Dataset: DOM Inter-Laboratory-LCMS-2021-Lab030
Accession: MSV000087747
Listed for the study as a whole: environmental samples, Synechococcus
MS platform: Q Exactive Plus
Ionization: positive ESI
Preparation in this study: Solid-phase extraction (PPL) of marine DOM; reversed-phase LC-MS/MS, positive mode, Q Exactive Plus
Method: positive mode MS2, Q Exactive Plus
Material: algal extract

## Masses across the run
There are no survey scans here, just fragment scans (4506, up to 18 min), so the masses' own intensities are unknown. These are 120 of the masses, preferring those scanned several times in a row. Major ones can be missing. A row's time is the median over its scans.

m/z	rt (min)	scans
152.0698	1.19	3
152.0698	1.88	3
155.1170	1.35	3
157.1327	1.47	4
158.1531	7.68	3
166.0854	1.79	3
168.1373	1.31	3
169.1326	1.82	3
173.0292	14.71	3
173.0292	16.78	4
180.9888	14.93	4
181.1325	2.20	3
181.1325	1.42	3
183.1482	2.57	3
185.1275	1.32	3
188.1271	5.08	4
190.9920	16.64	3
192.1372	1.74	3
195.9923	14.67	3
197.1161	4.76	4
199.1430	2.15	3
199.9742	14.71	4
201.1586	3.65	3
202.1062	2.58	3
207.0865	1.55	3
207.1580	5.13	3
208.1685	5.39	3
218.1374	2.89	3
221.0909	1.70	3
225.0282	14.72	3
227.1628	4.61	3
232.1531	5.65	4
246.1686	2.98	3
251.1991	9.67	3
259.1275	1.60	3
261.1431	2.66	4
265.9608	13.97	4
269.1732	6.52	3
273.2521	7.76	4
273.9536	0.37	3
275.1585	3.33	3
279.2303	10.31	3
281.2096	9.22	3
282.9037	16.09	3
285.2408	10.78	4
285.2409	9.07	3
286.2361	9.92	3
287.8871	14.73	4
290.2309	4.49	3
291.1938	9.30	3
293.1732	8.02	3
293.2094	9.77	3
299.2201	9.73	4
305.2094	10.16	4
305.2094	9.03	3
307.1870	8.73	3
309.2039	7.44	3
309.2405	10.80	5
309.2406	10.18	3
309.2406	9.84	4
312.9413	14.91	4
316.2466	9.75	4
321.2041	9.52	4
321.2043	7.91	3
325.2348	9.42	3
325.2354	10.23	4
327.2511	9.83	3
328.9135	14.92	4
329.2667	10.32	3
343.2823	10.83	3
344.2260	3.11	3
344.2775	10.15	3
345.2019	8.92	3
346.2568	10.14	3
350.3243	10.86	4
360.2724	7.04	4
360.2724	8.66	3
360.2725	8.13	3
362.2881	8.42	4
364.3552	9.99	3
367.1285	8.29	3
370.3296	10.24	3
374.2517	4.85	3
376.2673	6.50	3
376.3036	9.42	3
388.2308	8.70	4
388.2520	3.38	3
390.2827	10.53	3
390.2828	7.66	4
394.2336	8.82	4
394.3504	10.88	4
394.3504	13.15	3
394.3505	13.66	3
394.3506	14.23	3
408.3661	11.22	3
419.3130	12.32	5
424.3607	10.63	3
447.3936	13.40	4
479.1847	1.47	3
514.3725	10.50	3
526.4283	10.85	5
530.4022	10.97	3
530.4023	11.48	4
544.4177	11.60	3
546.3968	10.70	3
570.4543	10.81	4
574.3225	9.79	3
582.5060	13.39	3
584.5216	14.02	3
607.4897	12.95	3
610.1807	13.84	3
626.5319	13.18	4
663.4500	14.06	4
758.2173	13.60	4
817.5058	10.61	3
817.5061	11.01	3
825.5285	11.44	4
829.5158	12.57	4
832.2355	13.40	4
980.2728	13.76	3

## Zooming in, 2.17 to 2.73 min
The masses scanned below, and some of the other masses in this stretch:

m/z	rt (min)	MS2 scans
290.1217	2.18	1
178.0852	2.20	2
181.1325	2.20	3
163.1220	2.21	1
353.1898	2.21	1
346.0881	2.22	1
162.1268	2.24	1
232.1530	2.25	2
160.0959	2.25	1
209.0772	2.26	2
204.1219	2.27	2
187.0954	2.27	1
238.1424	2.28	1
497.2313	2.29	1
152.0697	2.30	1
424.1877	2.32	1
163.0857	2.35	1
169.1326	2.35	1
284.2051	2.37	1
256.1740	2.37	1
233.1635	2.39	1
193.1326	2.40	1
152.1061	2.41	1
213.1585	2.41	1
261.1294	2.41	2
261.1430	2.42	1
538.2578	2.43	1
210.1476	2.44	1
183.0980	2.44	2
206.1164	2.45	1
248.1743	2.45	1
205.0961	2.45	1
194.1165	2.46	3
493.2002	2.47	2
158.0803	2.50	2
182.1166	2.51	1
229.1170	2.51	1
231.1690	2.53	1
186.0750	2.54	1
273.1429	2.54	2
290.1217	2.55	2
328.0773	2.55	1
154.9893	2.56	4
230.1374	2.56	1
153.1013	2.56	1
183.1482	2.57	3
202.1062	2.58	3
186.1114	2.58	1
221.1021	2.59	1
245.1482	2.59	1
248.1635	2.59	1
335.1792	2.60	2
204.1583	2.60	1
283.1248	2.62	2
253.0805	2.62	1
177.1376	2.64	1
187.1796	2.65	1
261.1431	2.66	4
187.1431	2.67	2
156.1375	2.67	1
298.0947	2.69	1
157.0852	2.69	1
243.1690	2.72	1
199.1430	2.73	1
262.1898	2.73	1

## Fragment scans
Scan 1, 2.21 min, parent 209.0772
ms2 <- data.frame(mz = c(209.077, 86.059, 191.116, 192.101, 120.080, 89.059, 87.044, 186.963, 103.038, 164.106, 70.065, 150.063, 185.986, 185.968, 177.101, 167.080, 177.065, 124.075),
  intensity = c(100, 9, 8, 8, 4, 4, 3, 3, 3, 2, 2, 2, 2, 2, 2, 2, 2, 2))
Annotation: Small ions: 167.080 C8H11N2O2+, 103.038 C4H7O3+, 89.059 C4H9O2+, 87.044 C4H7O2+. Often a marker: 89.059 (polyethylene glycol unit); isomers are possible.

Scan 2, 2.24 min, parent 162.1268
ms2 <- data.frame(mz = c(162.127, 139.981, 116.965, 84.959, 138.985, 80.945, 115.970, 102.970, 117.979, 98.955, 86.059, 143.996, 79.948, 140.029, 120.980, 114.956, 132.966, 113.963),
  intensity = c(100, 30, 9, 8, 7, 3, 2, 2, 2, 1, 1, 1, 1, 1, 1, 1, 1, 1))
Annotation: Likely inorganic or metal-containing ion. Estimated probability 0.80.

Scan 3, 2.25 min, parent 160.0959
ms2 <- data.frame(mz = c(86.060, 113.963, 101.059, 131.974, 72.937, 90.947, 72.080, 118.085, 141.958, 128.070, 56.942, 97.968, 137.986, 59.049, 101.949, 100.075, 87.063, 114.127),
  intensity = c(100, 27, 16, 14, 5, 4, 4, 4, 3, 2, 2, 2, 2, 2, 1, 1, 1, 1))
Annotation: Neutral formula C7H13NO3 ([M+H]+); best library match C2:0 N-Acyl 5-aminovaleric acid, SMILES CC(=O)NCCCCC(=O)O. (Fatty Acyls).
Assigned peaks:
- m/z 59.049 C3H7O+
- m/z 86.060 C4H8NO+ (*CCNC(C)=O)
- m/z 100.075 C5H10NO+ (*CCCNC(C)=O)
- m/z 101.059 C5H9O2+ (*CCCCC(=O)O)
- m/z 118.085 C5H12NO2+ (C2H2O lost)
- m/z 128.070 C6H10NO2+ (CH4O lost)

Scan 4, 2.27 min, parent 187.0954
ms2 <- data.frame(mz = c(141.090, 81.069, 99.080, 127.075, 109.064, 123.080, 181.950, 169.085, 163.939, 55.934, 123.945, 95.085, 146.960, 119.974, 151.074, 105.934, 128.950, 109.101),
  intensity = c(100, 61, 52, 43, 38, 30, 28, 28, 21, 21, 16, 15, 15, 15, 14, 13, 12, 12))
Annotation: The ion is C9H15O4+. Estimated probability 1.00.
Assigned peaks:
- m/z 81.069 C6H9+
- m/z 95.085 C7H11+ (C2H4O4 lost)
- m/z 99.080 C6H11O+ (C3H4O3 lost)
- m/z 109.064 C7H9O+ (C2H6O3 lost)
- m/z 109.101 C8H13+ (CH2O4 lost)
- m/z 123.080 C8H11O+ (CH2O2 + H2O lost)
- m/z 127.075 C7H11O2+ (C2H4O2 lost)
- m/z 141.090 C8H13O2+ (CH2O2 lost)
- m/z 151.074 C9H11O2+ (2 H2O lost)
- m/z 169.085 C9H13O3+ (H2O lost)

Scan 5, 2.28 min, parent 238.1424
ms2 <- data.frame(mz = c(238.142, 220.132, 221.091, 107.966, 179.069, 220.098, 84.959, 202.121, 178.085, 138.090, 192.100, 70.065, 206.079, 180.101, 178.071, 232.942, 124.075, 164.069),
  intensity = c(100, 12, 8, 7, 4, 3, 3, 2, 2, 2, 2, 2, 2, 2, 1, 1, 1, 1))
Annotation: The ion is C13H20NO3+. Estimated probability 0.97.
Assigned peaks:
- m/z 70.065 C4H8N+
- m/z 124.075 C7H10NO+
- m/z 138.090 C8H12NO+
- m/z 164.069 C9H10NO2+ (C4H10O lost)
- m/z 178.085 C10H12NO2+ (C3H8O lost)
- m/z 179.069 C10H11O3+ (C3H9N lost)
- m/z 180.101 C10H14NO2+ (C3H6O lost)
- m/z 192.100 C11H14NO2+ (C2H6O lost)
- m/z 202.121 C13H16NO+ (2 H2O lost)
- m/z 220.132 C13H18NO2+ (H2O lost)
- m/z 238.142 C13H20NO3+ (precursor)
Chance of each structure for C13H19NO3 [M+H]+:
- CC(C)NC1CCc2c(ccc(O)c2O)C1O (14%)
- not listed (86%)

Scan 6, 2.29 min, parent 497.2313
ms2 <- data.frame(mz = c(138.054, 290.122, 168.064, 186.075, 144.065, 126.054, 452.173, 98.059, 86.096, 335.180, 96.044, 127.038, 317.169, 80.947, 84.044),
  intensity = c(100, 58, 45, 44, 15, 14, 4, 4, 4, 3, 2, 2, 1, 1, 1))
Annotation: Likely formula C20H36N2O12 ([M+H]+, ion C20H37N2O12+). Estimated probability 0.81. Class: Organooxygen compounds.
Assigned peaks:
- m/z 86.096 C5H12N+
- m/z 98.059 C5H8NO+
- m/z 126.054 C6H8NO2+
- m/z 138.054 C7H8NO2+
- m/z 144.065 C6H10NO3+
- m/z 168.064 C8H10NO3+
- m/z 186.075 C8H12NO4+
- m/z 290.122 C12H20NO7+
- m/z 452.173 C18H30NO12+ (C2H7N lost)

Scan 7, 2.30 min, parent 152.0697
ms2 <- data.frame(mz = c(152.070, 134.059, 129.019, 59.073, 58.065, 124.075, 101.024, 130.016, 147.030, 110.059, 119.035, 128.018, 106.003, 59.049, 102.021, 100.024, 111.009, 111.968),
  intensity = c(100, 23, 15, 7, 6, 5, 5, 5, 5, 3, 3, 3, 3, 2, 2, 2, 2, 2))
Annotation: The ion is C8H10NO2+. Estimated probability 1.00.
Assigned peaks:
- m/z 59.049 C3H7O+ (C5H3NO lost)
- m/z 110.059 C6H8NO+ (C2H2O lost)
- m/z 119.035 C7H5NO+•
- m/z 124.075 C7H10NO+ (CO lost)
- m/z 134.059 C8H8NO+ (H2O lost)
- m/z 152.070 C8H10NO2+ (precursor)

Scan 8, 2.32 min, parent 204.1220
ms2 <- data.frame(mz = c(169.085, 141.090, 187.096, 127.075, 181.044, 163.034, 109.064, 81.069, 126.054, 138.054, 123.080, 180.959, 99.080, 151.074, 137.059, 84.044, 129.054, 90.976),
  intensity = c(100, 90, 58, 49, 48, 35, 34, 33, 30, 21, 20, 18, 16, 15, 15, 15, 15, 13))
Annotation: The ion is C9H18NO4+. Estimated probability 1.00.
Assigned peaks:
- m/z 81.069 C6H9+
- m/z 99.080 C6H11O+
- m/z 109.064 C7H9O+
- m/z 123.080 C8H11O+
- m/z 127.075 C7H11O2+ (C2H7NO2 lost)
- m/z 129.054 C6H9O3+ (C3H9NO lost)
- m/z 137.059 C8H9O2+
- m/z 141.090 C8H13O2+ (CH5NO2 lost)
- m/z 151.074 C9H11O2+ (2 H2O + NH3 lost)
- m/z 169.085 C9H13O3+ (H2O + NH3 lost)
- m/z 187.096 C9H15O4+ (NH3 lost)

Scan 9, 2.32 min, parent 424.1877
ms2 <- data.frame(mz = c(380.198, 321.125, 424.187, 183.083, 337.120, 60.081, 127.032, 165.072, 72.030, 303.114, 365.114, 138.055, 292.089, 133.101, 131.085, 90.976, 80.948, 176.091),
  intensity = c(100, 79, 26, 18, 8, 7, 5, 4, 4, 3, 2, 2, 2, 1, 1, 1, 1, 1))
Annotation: The ion is C20H30N3O5S+. Estimated probability 0.98.
Assigned peaks:
- m/z 60.081 C3H10N+
- m/z 127.032 C5H7N2S+
- m/z 183.083 C10H15OS+
- m/z 321.125 C16H21N2O3S+
- m/z 337.120 C16H21N2O4S+ (C4H9NO lost)
- m/z 380.198 C19H30N3O3S+ (CO2 lost)
- m/z 424.187 C20H30N3O5S+ (precursor)

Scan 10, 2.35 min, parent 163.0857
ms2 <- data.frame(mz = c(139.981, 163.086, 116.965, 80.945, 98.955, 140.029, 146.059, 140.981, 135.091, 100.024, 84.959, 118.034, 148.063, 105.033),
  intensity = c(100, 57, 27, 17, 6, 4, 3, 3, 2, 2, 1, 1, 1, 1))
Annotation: Tentative composition C9H11N2O+. This spectrum alone may not be enough to confirm it.

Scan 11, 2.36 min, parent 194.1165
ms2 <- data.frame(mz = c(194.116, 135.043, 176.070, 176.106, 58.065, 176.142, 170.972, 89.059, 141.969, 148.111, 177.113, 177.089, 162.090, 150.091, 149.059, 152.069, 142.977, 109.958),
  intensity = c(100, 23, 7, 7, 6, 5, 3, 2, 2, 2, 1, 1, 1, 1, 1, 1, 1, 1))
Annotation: Likely formula C11H15NO2 ([M+H]+, ion C11H16NO2+). Estimated probability 0.89.
Assigned peaks:
- m/z 58.065 C3H8N+
- m/z 135.043 C8H7O2+ (C3H9N lost)
- m/z 148.111 C10H14N+ (CH2O2 lost)
- m/z 149.059 C9H9O2+ (C2H7N lost)
- m/z 150.091 C9H12NO+ (C2H4O lost)
- m/z 162.090 C10H12NO+ (CH4O lost)
- m/z 176.106 C11H14NO+ (H2O lost)
- m/z 177.089 C11H13O2+ (NH3 lost)
- m/z 194.116 C11H16NO2+ (precursor)

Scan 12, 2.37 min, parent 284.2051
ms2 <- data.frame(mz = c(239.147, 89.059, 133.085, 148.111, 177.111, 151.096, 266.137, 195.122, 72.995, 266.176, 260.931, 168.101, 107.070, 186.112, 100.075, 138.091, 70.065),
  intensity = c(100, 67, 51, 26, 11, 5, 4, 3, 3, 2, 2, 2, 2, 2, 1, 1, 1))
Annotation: The ion is C12H30NO6+. Estimated probability 0.98. Class: Organooxygen compounds.
Assigned peaks:
- m/z 89.059 C4H9O2+
- m/z 133.085 C6H13O3+
- m/z 151.096 C6H15O4+
- m/z 239.147 C10H23O6+ (C2H7N lost)

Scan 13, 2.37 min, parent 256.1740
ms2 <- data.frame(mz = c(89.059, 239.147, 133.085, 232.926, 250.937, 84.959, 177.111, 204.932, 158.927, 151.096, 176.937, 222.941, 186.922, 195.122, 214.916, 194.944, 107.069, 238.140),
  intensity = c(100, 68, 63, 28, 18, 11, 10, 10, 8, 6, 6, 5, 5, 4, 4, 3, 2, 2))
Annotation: Likely pentaethylene glycol, OCCOCCOCCOCCOCCO (C10H22O6, [M+NH4]+). Estimated probability 0.83. Class: Organooxygen compounds.
Assigned peaks:
- m/z 89.059 C4H9O2+ (*CCOCCO)
- m/z 133.085 C6H13O3+ (*CCOCCOCCO)
- m/z 151.096 C6H15O4+ (*OCCOCCOCCO)
- m/z 177.111 C8H17O4+ (*CCOCCOCCOCCO)
- m/z 195.122 C8H19O5+ (*OCCOCCOCCOCCO)
- m/z 239.147 C10H23O6+ (NH3 lost)
Chance of each structure for C10H22O6 [M+NH4]+:
- pentaethylene glycol, OCCOCCOCCOCCOCCO (83%)
- not listed (17%)

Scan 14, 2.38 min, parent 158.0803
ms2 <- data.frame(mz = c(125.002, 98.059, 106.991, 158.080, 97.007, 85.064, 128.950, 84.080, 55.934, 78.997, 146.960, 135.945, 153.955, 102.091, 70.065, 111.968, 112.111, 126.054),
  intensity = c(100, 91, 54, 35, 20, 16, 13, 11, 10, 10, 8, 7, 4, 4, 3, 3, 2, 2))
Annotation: The ion is C7H12NO3+. Much of the strong signal is not assigned to this ion.

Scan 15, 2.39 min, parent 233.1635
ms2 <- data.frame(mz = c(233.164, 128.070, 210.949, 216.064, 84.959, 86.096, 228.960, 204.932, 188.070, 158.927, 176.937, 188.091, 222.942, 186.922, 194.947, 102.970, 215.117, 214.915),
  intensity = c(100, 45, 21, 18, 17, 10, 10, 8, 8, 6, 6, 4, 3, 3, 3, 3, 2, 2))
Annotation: Small ions: 86.096 C5H12N+. Often a marker: 86.096 (leucine or isoleucine immonium); isomers are possible.

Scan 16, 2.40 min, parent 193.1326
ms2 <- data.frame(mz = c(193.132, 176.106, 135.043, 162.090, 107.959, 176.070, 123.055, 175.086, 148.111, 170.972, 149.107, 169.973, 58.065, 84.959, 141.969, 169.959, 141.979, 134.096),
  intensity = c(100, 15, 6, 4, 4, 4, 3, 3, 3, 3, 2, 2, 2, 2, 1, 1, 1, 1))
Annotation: The ion is C11H17N2O+. Estimated probability 0.99.
Assigned peaks:
- m/z 58.065 C3H8N+
- m/z 123.055 C6H7N2O+ (C5H10 lost)
- m/z 134.096 C9H12N+ (C2H5NO lost)
- m/z 148.111 C10H14N+ (CH3NO lost)
- m/z 149.107 C9H13N2+ (C2H4O lost)
- m/z 162.090 C10H12NO+ (CH5N lost)
- m/z 176.106 C11H14NO+ (NH3 lost)
- m/z 193.132 C11H17N2O+ (precursor)

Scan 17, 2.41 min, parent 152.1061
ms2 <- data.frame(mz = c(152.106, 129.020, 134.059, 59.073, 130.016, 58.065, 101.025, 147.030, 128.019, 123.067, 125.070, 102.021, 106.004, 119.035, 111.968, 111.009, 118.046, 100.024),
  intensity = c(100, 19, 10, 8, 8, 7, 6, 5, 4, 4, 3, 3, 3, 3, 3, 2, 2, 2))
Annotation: Tentative composition C9H14NO+.

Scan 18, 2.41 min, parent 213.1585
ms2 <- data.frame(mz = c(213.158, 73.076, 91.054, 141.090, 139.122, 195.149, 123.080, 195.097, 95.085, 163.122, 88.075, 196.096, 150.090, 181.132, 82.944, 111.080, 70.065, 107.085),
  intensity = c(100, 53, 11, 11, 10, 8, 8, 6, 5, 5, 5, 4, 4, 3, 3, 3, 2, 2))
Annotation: The ion is C11H21N2O2+. Estimated probability 0.95.
Assigned peaks:
- m/z 70.065 C4H8N+
- m/z 73.076 C3H9N2+
- m/z 88.075 C4H10NO+
- m/z 91.054 C7H7+
- m/z 95.085 C7H11+
- m/z 107.085 C8H11+
- m/z 111.080 C7H11O+
- m/z 123.080 C8H11O+ (C3H10N2O lost)
- m/z 139.122 C8H15N2+ (C3H6O2 lost)
- m/z 141.090 C8H13O2+ (C3H8N2 lost)
- m/z 150.090 C9H12NO+
- m/z 163.122 C10H15N2+
- m/z 181.132 C10H17N2O+ (CH4O lost)
- m/z 195.149 C11H19N2O+ (H2O lost)
- m/z 213.158 C11H21N2O2+ (precursor)

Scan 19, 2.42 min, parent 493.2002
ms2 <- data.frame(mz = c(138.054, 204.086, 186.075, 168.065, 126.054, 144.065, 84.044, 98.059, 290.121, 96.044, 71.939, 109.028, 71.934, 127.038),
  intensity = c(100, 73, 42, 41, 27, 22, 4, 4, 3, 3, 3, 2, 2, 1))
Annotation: Likely formula C20H32N2O12 ([M+H]+, ion C20H33N2O12+). Estimated probability 0.93. Class: Organooxygen compounds.
Assigned peaks:
- m/z 84.044 C4H6NO+
- m/z 98.059 C5H8NO+
- m/z 126.054 C6H8NO2+
- m/z 138.054 C7H8NO2+
- m/z 144.065 C6H10NO3+
- m/z 168.065 C8H10NO3+
- m/z 186.075 C8H12NO4+
- m/z 204.086 C8H14NO5+

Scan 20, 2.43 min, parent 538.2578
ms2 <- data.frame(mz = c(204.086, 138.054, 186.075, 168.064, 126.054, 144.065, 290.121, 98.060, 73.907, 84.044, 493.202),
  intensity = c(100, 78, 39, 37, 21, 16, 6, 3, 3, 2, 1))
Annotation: Tentative composition C22H40N3O12+. This ion alone may not settle the call. Estimated probability 0.69.
Assigned peaks:
- m/z 126.054 C6H8NO2+
- m/z 138.054 C7H8NO2+
- m/z 144.065 C6H10NO3+
- m/z 168.064 C8H10NO3+
- m/z 186.075 C8H12NO4+
- m/z 204.086 C8H14NO5+
- m/z 290.121 C12H20NO7+

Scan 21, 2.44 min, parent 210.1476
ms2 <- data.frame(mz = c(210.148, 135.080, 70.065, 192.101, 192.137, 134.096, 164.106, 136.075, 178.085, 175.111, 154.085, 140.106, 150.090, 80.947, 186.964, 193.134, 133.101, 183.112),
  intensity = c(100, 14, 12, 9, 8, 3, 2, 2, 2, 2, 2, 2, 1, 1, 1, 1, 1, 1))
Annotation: The ion is C12H20NO2+. Estimated probability 0.99.
Assigned peaks:
- m/z 70.065 C4H8N+
- m/z 133.101 C10H13+ (C2H7NO2 lost)
- m/z 134.096 C9H12N+ (C3H8O2 lost)
- m/z 135.080 C9H11O+ (C3H9NO lost)
- m/z 136.075 C8H10NO+ (C4H10O lost)
- m/z 140.106 C8H14NO+ (C4H6O lost)
- m/z 150.090 C9H12NO+ (C3H8O lost)
- m/z 154.085 C8H12NO2+ (C4H8 lost)
- m/z 164.106 C10H14NO+ (C2H6O lost)
- m/z 175.111 C12H15O+ (H2O + NH3 lost)
- m/z 192.137 C12H18NO+ (H2O lost)
- m/z 210.148 C12H20NO2+ (precursor)

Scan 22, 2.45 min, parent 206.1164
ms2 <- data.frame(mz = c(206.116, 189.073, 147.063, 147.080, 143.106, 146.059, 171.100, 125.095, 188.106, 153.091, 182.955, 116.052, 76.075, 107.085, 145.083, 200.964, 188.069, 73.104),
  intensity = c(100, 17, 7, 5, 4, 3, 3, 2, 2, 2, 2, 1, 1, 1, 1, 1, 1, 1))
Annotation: Tentative composition C12H16NO2+.

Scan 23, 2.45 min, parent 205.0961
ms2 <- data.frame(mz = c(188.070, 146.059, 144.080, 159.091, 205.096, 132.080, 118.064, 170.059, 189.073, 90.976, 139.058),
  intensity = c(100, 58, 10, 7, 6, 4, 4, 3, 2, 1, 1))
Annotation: Tryptophan, C11H12N2O2, [M+H]+, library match (level 2). SMILES c1cccc2c(CC(N)C(=O)O)c[nH]c12 The spectrum does not separate it from O=C(O)CNCc1c[nH]c2ccccc12. (Organoheterocyclic compounds > Indoles and derivatives).
Assigned peaks:
- m/z 118.064 C8H8N+ (C3H5NO2 lost)
- m/z 132.080 C9H10N+ (C2H3NO2 lost)
- m/z 144.080 C10H10N+ (CH3NO2 lost)
- m/z 146.059 C9H8NO+ (C2H5NO lost)
- m/z 159.091 C10H11N2+ (CH2O2 lost)
- m/z 170.059 C11H8NO+ (H2O + NH3 lost)
- m/z 188.070 C11H10NO2+ (NH3 lost)
- m/z 205.096 C11H13N2O2+ (precursor)

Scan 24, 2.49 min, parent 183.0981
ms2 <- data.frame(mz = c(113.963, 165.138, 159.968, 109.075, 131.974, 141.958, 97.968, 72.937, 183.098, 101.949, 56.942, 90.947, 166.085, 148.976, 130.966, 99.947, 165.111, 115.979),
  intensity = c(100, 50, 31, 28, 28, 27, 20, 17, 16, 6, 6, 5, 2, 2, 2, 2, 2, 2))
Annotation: Likely inorganic or metal-containing ion. Estimated probability 0.80.

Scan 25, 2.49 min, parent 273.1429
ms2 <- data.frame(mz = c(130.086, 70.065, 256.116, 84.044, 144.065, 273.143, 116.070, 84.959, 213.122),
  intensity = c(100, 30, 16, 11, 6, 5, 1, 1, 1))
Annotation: Likely formula C12H20N2O5 ([M+H]+, ion C12H21N2O5+). Estimated probability 0.99.
Assigned peaks:
- m/z 70.065 C4H8N+
- m/z 84.044 C4H6NO+
- m/z 130.086 C6H12NO2+
- m/z 144.065 C6H10NO3+
- m/z 256.116 C12H18NO5+ (NH3 lost)
- m/z 273.143 C12H21N2O5+ (precursor)
Chance of each structure for C12H20N2O5 [M+H]+:
- COC(=O)C(N)CCC(=O)N1CCCC1C(=O)OC (in silico) (17%)
- not listed (83%)

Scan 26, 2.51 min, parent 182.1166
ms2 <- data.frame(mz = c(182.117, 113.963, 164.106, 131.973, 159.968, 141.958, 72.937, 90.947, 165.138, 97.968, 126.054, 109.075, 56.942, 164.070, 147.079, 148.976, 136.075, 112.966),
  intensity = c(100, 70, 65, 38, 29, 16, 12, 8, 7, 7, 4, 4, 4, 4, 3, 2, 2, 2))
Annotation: Tentative composition C10H16NO2+. Much of the strong signal is not assigned to this ion.

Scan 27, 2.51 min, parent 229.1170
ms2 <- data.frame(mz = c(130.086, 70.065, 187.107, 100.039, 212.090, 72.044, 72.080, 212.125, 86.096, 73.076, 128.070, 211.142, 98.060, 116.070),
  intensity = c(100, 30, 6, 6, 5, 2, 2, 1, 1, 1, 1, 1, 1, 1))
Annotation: Tentatively methyl 1-(2-acetamidoacetyl)pyrrolidine-2-carboxylate, COC(=O)C1CCCN1C(=O)CNC(C)=O or a related isomer (C10H16N2O4, [M+H]+). Estimated probability 0.51. Class: Carboxylic acids and derivatives.
Assigned peaks:
- m/z 70.065 C4H8N+
- m/z 100.039 C4H6NO2+
- m/z 130.086 C6H12NO2+ (C4H5NO2 lost)
- m/z 187.107 C8H15N2O3+ (C2H2O lost)
- m/z 212.090 C10H14NO4+ (NH3 lost)
Chance of each structure for C10H16N2O4 [M+H]+:
- methyl 1-(2-acetamidoacetyl)pyrrolidine-2-carboxylate, COC(=O)C1CCCN1C(=O)CNC(C)=O (36%)
- not listed (64%)

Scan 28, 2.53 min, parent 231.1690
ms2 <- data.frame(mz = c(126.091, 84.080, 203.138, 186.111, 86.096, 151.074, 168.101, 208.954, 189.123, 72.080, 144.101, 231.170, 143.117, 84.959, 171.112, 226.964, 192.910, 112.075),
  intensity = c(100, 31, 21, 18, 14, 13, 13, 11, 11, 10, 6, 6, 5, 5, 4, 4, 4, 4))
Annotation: Likely formula C11H22N2O3 ([M+H]+, ion C11H23N2O3+). Estimated probability 0.84.
Assigned peaks:
- m/z 72.080 C4H10N+
- m/z 84.080 C5H10N+
- m/z 86.096 C5H12N+
- m/z 126.091 C7H12NO+
- m/z 143.117 C7H15N2O+ (C4H8O2 lost)
- m/z 144.101 C7H14NO2+ (C4H9NO lost)
- m/z 168.101 C9H14NO2+
- m/z 171.112 C8H15N2O2+ (C3H8O lost)
- m/z 186.111 C9H16NO3+ (C2H7N lost)
- m/z 189.123 C8H17N2O3+ (C3H6 lost)
- m/z 203.138 C9H19N2O3+ (C2H4 lost)
- m/z 231.170 C11H23N2O3+ (precursor)

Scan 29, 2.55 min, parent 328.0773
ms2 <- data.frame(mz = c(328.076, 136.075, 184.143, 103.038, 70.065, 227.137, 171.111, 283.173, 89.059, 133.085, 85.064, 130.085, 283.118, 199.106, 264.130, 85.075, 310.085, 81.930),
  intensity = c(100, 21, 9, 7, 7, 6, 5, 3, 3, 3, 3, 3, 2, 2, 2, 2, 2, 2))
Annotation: The ion is C15H15NNaO6+. This ion alone may not settle the call. Estimated probability 0.98.
Assigned peaks:
- m/z 70.065 C4H8N+
- m/z 85.064 C5H9O+
- m/z 89.059 C4H9O2+
- m/z 103.038 C4H7O3+
- m/z 136.075 C8H10NO+
- m/z 328.076 C15H15NNaO6+ (precursor)

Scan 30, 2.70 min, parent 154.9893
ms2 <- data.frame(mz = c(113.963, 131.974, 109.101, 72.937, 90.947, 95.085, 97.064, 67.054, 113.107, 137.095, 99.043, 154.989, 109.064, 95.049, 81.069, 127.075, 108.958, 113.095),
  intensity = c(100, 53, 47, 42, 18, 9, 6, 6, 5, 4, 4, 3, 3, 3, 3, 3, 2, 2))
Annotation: Likely iron adduct ion: FeC4H7N2O+. Estimated probability 0.95.

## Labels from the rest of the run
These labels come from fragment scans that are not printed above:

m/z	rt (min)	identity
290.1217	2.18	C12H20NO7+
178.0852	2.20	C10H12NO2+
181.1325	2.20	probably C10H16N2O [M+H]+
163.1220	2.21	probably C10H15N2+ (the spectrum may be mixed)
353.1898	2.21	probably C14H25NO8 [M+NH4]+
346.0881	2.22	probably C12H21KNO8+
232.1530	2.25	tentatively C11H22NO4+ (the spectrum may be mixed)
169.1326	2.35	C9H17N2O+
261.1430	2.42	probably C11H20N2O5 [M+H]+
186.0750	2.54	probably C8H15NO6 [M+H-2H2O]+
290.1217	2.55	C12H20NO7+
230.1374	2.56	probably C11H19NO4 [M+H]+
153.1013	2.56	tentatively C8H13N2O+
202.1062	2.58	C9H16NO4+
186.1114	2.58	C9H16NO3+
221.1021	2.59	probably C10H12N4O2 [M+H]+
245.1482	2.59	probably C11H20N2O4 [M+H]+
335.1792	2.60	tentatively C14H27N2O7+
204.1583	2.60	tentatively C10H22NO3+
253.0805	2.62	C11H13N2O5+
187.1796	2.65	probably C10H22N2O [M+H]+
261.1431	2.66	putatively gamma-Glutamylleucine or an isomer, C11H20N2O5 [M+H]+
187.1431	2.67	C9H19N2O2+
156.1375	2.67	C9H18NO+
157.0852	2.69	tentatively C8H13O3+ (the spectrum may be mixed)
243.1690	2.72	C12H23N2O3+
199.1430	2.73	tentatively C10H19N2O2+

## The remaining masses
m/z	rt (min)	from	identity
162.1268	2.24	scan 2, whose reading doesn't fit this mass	unknown
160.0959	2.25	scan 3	putatively C2:0 N-Acyl 5-aminovaleric acid, C7H13NO3 [M+H]+
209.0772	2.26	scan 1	unknown
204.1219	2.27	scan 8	C9H18NO4+
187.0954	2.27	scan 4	C9H15O4+
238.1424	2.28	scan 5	C13H20NO3+
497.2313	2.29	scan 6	probably C20H36N2O12 [M+H]+
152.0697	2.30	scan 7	C8H10NO2+
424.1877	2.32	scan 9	C20H30N3O5S+
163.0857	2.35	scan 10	tentatively C9H11N2O+
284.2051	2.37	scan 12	C12H30NO6+
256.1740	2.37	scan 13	likely pentaethylene glycol, C10H22O6 [M+NH4]+, usually a lab contaminant
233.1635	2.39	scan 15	unknown
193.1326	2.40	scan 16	C11H17N2O+
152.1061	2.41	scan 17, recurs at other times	tentatively C9H14NO+ (perhaps background, or a peak's tail)
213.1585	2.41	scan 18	C11H21N2O2+
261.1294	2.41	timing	probably [M+Na]+ of the molecule that gives 256.1740 (likely pentaethylene glycol), usually a lab contaminant
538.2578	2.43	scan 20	tentatively C22H40N3O12+
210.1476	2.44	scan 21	C12H20NO2+
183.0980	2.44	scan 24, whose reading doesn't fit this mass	unknown
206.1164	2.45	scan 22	tentatively C12H16NO2+
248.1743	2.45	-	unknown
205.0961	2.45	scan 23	putatively Tryptophan or an isomer, C11H12N2O2 [M+H]+
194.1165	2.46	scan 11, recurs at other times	probably C11H15NO2 [M+H]+ (perhaps background, or a peak's tail)
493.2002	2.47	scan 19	probably C20H32N2O12 [M+H]+
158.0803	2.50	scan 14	probably C7H12NO3+ (the spectrum may be mixed)
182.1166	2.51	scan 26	tentatively C10H16NO2+ (the spectrum may be mixed)
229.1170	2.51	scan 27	tentatively methyl 1-(2-acetamidoacetyl)pyrrolidine-2-carboxylate or an isomer, C10H16N2O4 [M+H]+
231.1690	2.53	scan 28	probably C11H22N2O3 [M+H]+
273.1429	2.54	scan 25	probably C12H20N2O5 [M+H]+
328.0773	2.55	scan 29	probably C15H15NNaO6+
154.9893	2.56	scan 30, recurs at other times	probably an iron adduct ion (perhaps background, or a peak's tail)
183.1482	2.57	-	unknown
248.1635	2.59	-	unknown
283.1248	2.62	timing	probably [M+Na]+ of the molecule that gives 261.1431 (putatively gamma-Glutamylleucine or an isomer)
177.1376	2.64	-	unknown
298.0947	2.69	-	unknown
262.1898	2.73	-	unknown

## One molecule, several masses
- At 2.37 min, 2 masses probably come from one molecule, likely pentaethylene glycol (C10H22O6), usually a lab contaminant: 256.1740 [M+NH4]+ and 261.1294 [M+Na]+.
- At 2.66 min, 2 masses probably come from one molecule, putatively gamma-Glutamylleucine or an isomer (C11H20N2O5): 261.1431 [M+H]+ and 283.1248 [M+Na]+.